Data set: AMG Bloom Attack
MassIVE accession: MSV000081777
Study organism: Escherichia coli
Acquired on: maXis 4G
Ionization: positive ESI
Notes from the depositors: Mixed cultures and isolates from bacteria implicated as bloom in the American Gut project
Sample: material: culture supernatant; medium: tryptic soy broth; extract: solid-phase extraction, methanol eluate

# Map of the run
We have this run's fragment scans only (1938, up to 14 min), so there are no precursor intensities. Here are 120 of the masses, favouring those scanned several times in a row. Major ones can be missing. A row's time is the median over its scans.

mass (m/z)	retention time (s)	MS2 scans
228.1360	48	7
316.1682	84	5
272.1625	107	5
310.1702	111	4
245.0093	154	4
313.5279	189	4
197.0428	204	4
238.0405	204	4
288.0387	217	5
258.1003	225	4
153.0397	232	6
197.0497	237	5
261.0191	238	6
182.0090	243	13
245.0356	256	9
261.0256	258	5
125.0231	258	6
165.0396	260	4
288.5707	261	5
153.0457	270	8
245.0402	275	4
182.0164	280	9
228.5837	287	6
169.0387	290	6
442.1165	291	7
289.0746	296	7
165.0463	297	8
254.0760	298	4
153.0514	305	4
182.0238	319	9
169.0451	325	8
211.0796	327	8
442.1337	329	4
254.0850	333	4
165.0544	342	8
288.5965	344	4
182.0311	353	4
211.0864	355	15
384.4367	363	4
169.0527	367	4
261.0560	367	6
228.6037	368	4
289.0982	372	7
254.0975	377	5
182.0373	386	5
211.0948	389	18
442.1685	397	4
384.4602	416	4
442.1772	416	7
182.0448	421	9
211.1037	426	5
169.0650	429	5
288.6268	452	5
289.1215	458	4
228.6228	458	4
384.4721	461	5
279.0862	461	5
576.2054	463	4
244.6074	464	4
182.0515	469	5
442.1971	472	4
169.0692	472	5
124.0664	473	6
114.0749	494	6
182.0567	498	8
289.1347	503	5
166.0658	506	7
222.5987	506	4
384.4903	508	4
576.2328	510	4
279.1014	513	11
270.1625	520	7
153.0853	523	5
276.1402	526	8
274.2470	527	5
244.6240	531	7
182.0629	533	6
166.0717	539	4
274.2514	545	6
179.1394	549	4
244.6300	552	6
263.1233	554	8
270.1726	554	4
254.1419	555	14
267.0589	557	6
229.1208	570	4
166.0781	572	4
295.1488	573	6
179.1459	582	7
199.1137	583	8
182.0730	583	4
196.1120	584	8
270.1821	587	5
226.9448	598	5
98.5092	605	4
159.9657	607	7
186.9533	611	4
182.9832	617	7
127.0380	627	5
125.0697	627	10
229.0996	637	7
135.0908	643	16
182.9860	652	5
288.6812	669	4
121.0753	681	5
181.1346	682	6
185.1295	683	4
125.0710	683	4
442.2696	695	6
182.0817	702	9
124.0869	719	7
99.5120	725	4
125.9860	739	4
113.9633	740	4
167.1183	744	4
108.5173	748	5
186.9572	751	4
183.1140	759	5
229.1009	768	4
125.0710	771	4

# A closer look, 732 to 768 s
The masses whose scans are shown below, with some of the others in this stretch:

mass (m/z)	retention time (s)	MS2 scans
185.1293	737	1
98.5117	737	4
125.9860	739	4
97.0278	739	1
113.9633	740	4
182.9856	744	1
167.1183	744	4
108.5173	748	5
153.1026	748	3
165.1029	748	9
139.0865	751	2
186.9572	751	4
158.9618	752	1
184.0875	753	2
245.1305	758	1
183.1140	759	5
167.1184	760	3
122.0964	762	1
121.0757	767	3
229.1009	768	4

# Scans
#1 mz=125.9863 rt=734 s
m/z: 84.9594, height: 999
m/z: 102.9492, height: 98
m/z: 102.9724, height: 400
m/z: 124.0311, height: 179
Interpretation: Likely calcium adduct ion: CaC3H4NO2+. This scan alone may not settle the call. Estimated probability 0.86.

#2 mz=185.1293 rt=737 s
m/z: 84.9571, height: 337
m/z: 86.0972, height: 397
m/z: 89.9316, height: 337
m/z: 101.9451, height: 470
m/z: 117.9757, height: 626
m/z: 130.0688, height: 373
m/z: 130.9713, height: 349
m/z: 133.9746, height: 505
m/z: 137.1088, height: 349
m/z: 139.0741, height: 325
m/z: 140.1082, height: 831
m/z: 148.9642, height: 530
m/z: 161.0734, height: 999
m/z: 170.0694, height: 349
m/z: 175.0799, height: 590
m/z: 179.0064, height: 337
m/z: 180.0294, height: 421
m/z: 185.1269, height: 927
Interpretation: Losses from the precursor: CH3NO to 140.1082. Fragments with one fitting formula: 140.1082 C8H14NO+, 86.0972 C5H12N+. No confident formula. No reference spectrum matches.

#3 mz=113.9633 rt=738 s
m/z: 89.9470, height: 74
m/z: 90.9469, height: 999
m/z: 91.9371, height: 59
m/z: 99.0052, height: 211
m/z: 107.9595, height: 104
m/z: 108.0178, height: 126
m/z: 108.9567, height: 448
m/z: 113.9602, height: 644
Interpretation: Likely inorganic or metal-containing ion. Estimated probability 0.80.

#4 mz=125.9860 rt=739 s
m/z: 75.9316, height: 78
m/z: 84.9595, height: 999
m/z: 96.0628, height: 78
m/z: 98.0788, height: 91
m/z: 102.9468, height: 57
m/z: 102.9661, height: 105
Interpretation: Likely calcium adduct ion: CaC3H4NO2+. Estimated probability 0.89.

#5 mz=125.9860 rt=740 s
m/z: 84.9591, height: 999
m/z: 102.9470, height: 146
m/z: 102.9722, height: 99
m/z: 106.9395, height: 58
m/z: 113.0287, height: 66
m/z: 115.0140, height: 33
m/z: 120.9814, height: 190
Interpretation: Likely calcium adduct ion: CaC3H4NO2+. Estimated probability 0.89.

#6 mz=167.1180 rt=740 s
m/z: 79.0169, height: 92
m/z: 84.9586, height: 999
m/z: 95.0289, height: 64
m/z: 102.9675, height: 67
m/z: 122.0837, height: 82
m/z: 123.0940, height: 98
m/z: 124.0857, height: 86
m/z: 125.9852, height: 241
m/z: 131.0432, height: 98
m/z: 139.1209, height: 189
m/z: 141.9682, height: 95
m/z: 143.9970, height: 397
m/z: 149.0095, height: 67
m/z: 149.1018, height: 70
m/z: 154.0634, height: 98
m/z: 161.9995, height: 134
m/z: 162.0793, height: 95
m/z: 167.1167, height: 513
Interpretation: Ion formula probably C9H15N2O+. The call may need more than this one scan. Some main peaks are unassigned, so the spectrum may be mixed.

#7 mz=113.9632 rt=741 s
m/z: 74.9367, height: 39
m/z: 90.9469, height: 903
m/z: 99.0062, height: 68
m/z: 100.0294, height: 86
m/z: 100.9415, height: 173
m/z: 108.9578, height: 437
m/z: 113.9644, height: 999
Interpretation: Likely inorganic or metal-containing ion. Estimated probability 0.80.

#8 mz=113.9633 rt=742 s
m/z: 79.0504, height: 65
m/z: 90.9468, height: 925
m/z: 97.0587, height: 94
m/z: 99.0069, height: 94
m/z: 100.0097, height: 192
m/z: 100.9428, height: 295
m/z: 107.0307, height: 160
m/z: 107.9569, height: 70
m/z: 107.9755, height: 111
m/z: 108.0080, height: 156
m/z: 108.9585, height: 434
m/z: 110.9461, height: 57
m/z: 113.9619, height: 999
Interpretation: Likely inorganic or metal-containing ion. Estimated probability 0.80.

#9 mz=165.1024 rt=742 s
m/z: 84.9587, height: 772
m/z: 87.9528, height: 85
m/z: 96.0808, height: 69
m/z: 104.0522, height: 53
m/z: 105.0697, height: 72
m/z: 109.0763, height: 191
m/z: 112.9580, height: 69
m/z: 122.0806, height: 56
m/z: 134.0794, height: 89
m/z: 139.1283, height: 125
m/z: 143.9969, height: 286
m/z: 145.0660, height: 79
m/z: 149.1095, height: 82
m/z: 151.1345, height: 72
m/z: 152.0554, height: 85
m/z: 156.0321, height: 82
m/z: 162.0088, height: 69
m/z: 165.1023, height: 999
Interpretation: Fragments with one fitting formula: 109.0763 C6H9N2+, 96.0808 C6H10N+. No confident formula. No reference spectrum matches.

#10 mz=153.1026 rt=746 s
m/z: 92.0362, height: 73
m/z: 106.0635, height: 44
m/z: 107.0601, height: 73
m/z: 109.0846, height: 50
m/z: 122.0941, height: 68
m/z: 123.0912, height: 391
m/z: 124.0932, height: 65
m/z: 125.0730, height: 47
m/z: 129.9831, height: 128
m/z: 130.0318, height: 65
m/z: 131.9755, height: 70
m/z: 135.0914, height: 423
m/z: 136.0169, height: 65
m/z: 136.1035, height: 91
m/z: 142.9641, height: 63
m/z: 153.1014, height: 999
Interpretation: Losses from the precursor: H2O to 135.0914, CH2O to 123.0912, C2H6O to 107.0601. Likely formula C8H12N2O ([M+H]+, ion C8H13N2O+). Estimated probability 0.79.
Candidates for C8H12N2O [M+H]+, with the chance of each:
- (2,5-dimethyl-6-methylidene-1H-pyrazin-3-yl)methanol, C=C1NC(C)=C(CO)N=C1C: 0.17
- CCc1cncc(CCO)n1 (in silico): 0.03
- CCc1cnc(CCO)cn1 (in silico): 0.03
- other: 0.77

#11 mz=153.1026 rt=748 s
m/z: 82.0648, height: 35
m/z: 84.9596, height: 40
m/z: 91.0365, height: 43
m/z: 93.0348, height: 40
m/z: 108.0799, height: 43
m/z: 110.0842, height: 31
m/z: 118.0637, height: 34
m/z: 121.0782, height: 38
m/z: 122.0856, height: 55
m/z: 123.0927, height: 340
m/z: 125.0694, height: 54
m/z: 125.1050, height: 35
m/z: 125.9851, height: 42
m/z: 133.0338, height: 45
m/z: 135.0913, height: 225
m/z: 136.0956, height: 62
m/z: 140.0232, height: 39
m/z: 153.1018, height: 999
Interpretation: Likely formula C8H12N2O ([M+H]+, ion C8H13N2O+). Estimated probability 0.90.

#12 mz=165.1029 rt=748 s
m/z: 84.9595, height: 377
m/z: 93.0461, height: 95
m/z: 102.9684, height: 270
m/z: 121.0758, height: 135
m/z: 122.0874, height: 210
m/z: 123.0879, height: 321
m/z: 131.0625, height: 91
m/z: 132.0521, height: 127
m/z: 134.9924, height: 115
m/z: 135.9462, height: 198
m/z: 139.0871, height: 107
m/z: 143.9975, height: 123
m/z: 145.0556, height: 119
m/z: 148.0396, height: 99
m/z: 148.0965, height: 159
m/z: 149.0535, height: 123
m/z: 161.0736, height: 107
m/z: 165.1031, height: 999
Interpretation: Ion formula probably C9H13N2O+. This scan alone may not settle the call. Some main peaks are unassigned, so the spectrum may be mixed.

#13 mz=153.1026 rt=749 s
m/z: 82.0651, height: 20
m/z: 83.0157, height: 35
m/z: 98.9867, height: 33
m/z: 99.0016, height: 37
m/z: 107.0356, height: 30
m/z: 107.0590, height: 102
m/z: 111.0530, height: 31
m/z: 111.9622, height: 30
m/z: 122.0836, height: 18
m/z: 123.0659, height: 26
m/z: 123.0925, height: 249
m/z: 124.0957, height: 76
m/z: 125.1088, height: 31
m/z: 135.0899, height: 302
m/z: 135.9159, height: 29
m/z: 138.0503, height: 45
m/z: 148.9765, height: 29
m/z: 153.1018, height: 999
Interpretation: Likely formula C8H12N2O ([M+H]+, ion C8H13N2O+). Estimated probability 0.92.

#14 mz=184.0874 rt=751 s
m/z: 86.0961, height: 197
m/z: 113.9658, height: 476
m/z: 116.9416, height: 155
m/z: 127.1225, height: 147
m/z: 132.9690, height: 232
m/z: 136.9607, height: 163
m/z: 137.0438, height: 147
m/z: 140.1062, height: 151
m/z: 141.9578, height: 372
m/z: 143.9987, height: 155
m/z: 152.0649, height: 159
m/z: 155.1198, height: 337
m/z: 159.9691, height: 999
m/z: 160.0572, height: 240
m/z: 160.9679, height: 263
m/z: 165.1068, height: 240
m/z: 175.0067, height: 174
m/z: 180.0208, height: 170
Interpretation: Likely inorganic or metal-containing ion. This scan alone may not settle the call. Estimated probability 0.78.

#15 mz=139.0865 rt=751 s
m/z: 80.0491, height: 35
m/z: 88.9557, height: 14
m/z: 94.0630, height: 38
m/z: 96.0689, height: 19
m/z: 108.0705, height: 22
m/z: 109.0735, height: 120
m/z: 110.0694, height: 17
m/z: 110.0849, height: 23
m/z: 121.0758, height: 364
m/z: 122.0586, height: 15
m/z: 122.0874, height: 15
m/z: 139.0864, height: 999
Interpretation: Likely formula C7H10N2O ([M+H]+, ion C7H11N2O+). Estimated probability 0.91.
Candidates for C7H10N2O [M+H]+, with the chance of each:
- 2-(3-methylpyrazin-2-yl)ethanol, Cc1nccnc1CCO: 0.15
- 2-(6-methylpyrazin-2-yl)ethanol, Cc1cncc(CCO)n1: 0.15
- 2-(5-methylpyrazin-2-yl)ethanol, Cc1cnc(CCO)cn1: 0.05
- 3-(2-methyl-1H-imidazol-5-yl)prop-2-en-1-ol, Cc1ncc(C=CCO)[nH]1: 0.03
- other: 0.62

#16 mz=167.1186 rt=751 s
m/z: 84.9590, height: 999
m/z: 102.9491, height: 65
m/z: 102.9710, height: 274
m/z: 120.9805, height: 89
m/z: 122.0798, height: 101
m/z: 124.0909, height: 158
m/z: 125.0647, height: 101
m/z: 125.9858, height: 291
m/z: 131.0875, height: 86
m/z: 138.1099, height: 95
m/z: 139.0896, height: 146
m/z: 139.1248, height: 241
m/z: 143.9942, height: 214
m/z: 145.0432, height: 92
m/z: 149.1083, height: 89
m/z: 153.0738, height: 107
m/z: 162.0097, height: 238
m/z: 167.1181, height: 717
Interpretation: Ion formula probably C9H15N2O+. This scan alone may not settle the call. Some main peaks are unassigned, so the spectrum may be mixed.

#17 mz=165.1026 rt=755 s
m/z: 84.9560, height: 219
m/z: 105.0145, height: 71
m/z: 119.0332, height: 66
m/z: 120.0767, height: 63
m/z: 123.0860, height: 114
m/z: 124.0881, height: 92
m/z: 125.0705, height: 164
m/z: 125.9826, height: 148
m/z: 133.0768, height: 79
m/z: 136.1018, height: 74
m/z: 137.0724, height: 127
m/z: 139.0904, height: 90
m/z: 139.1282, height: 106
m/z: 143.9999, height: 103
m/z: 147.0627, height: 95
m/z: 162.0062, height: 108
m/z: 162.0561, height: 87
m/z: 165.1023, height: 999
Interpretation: Losses from the precursor: CH4O to 133.0768. Ion formula probably C9H13N2O+. This scan alone may not settle the call.

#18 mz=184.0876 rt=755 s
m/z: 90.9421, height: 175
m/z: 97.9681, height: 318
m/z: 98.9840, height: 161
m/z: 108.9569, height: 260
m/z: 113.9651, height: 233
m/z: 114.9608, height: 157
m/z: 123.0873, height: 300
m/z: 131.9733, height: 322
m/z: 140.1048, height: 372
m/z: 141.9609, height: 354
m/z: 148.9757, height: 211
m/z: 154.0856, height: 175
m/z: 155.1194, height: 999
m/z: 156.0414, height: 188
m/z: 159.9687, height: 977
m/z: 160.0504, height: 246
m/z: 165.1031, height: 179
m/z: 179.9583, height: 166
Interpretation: Likely inorganic or metal-containing ion. This scan alone may not settle the call. Estimated probability 0.78.

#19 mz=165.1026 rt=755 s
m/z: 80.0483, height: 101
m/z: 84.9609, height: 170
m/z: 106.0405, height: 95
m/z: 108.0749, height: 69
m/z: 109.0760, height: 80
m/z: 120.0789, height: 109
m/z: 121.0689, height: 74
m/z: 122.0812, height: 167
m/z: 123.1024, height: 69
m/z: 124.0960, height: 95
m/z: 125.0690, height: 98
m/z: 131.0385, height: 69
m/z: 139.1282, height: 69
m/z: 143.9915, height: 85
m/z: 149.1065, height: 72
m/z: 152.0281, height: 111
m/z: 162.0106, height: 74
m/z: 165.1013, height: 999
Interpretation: Fragment formulas: 125.0690 C6H9N2O+, 120.0789 C8H10N+, 109.0760 C6H9N2+, 80.0483 C5H6N+. Ion formula probably C9H13N2O+.

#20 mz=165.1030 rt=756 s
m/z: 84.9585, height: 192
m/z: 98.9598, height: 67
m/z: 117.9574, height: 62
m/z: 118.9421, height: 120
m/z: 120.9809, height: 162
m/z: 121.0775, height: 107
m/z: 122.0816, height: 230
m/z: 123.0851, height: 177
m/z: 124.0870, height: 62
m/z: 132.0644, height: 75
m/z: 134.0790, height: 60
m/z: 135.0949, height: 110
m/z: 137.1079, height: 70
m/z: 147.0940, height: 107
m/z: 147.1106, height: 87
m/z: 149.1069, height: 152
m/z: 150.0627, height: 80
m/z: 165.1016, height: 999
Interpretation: Losses from the precursor: CO to 137.1079. Ion formula probably C9H13N2O+. This scan alone may not settle the call.

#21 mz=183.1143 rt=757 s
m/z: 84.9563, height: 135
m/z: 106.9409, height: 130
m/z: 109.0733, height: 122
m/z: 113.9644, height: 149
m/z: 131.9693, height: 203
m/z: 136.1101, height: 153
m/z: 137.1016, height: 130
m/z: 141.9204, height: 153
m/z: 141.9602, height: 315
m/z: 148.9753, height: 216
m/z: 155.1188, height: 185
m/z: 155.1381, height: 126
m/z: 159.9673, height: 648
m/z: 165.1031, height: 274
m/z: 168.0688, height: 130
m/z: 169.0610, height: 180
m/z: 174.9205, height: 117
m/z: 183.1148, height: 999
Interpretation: Losses from the precursor: H2O to 165.1031, CO to 155.1188. Fragments with one fitting formula: 155.1188 C8H15N2O+. No confident formula. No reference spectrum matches.

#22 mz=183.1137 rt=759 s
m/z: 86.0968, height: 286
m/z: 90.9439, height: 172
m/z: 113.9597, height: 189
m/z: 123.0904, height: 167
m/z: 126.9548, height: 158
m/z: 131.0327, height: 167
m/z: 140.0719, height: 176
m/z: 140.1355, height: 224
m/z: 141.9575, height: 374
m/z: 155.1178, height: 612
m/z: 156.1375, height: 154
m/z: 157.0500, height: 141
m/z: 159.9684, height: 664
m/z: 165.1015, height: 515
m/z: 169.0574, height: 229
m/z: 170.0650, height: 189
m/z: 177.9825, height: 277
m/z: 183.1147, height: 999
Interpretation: Losses from the precursor: H2O to 165.1015, CO to 155.1178. Fragments with one fitting formula: 140.0719 C7H10NO2+, 86.0968 C5H12N+. No confident formula. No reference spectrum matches.

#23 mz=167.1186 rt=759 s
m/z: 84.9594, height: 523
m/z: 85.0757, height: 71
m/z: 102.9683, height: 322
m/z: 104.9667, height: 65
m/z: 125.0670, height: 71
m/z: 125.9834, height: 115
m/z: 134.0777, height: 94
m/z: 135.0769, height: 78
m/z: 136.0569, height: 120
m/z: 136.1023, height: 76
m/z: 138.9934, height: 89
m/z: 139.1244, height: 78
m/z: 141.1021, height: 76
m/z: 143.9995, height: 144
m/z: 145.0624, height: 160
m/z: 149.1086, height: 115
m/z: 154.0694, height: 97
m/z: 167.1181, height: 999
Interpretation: Losses from the precursor: H2O to 149.1086, CO to 139.1244. Ion formula probably C9H15N2O+. This scan alone may not settle the call. Some main peaks are unassigned, so the spectrum may be mixed.

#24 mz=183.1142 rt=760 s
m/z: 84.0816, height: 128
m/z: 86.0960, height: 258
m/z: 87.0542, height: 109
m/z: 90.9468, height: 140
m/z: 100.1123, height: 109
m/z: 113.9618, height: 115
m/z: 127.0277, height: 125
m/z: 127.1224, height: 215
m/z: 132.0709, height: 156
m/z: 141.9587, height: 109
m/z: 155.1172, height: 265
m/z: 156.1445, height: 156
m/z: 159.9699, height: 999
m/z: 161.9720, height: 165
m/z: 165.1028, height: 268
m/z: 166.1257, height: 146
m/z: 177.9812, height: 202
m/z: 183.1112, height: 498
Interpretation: Losses from the precursor: H2O to 165.1028. Ion formula probably C9H15N2O2+. This scan alone may not settle the call.

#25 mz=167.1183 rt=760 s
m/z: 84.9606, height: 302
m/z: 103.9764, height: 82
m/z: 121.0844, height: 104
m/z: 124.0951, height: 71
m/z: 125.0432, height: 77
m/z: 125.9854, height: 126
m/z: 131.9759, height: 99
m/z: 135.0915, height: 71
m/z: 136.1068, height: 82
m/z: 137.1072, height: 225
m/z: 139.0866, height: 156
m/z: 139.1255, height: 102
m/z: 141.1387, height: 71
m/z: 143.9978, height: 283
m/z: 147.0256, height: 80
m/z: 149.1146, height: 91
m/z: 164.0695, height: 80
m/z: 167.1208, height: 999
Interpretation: Losses from the precursor: C2H4 to 139.0866, CH2O to 137.1072, CH4O to 135.0915. Fragments with one fitting formula: 137.1072 C8H13N2+. No confident formula. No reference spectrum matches.

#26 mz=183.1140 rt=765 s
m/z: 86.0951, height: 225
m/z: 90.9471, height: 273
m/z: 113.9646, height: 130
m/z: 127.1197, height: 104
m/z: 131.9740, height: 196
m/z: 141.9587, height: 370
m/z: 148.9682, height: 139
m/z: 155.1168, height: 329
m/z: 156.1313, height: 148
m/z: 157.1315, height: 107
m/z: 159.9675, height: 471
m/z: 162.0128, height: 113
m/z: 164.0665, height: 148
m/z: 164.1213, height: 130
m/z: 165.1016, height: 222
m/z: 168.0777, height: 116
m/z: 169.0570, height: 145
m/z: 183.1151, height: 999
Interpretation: No confident formula. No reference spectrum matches.

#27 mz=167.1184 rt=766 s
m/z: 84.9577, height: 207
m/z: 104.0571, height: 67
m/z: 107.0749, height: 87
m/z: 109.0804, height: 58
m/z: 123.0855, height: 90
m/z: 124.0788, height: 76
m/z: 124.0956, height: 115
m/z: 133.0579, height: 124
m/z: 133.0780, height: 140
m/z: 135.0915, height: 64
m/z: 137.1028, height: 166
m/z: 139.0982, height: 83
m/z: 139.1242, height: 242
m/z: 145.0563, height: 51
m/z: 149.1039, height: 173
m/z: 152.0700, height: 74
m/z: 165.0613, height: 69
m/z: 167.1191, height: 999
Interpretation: Losses from the precursor: CO to 139.1242, CH4O to 135.0915. Ion formula probably C9H15N2O+. This scan alone may not settle the call.

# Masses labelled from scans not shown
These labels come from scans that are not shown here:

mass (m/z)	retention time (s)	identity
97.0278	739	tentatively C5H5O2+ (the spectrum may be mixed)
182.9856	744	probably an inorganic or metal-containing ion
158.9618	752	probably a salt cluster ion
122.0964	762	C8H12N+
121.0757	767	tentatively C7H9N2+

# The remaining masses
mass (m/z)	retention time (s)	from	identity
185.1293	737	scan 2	not assigned
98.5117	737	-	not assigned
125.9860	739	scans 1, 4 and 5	probably a calcium adduct ion
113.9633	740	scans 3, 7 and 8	probably an inorganic or metal-containing ion
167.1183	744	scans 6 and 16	tentatively C9H15N2O+ (the spectrum may be mixed)
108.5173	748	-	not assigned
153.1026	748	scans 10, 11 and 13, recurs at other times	probably C8H12N2O [M+H]+ (perhaps background, or a peak's tail)
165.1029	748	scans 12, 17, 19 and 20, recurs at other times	tentatively C9H13N2O+ (the spectrum may be mixed) (perhaps background, or a peak's tail)
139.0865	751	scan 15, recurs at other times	probably C7H10N2O [M+H]+ (perhaps background, or a peak's tail)
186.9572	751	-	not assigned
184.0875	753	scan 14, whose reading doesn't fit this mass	not assigned
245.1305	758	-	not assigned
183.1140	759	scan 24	tentatively C9H15N2O2+
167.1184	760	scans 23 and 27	tentatively C9H15N2O+ (the spectrum may be mixed)
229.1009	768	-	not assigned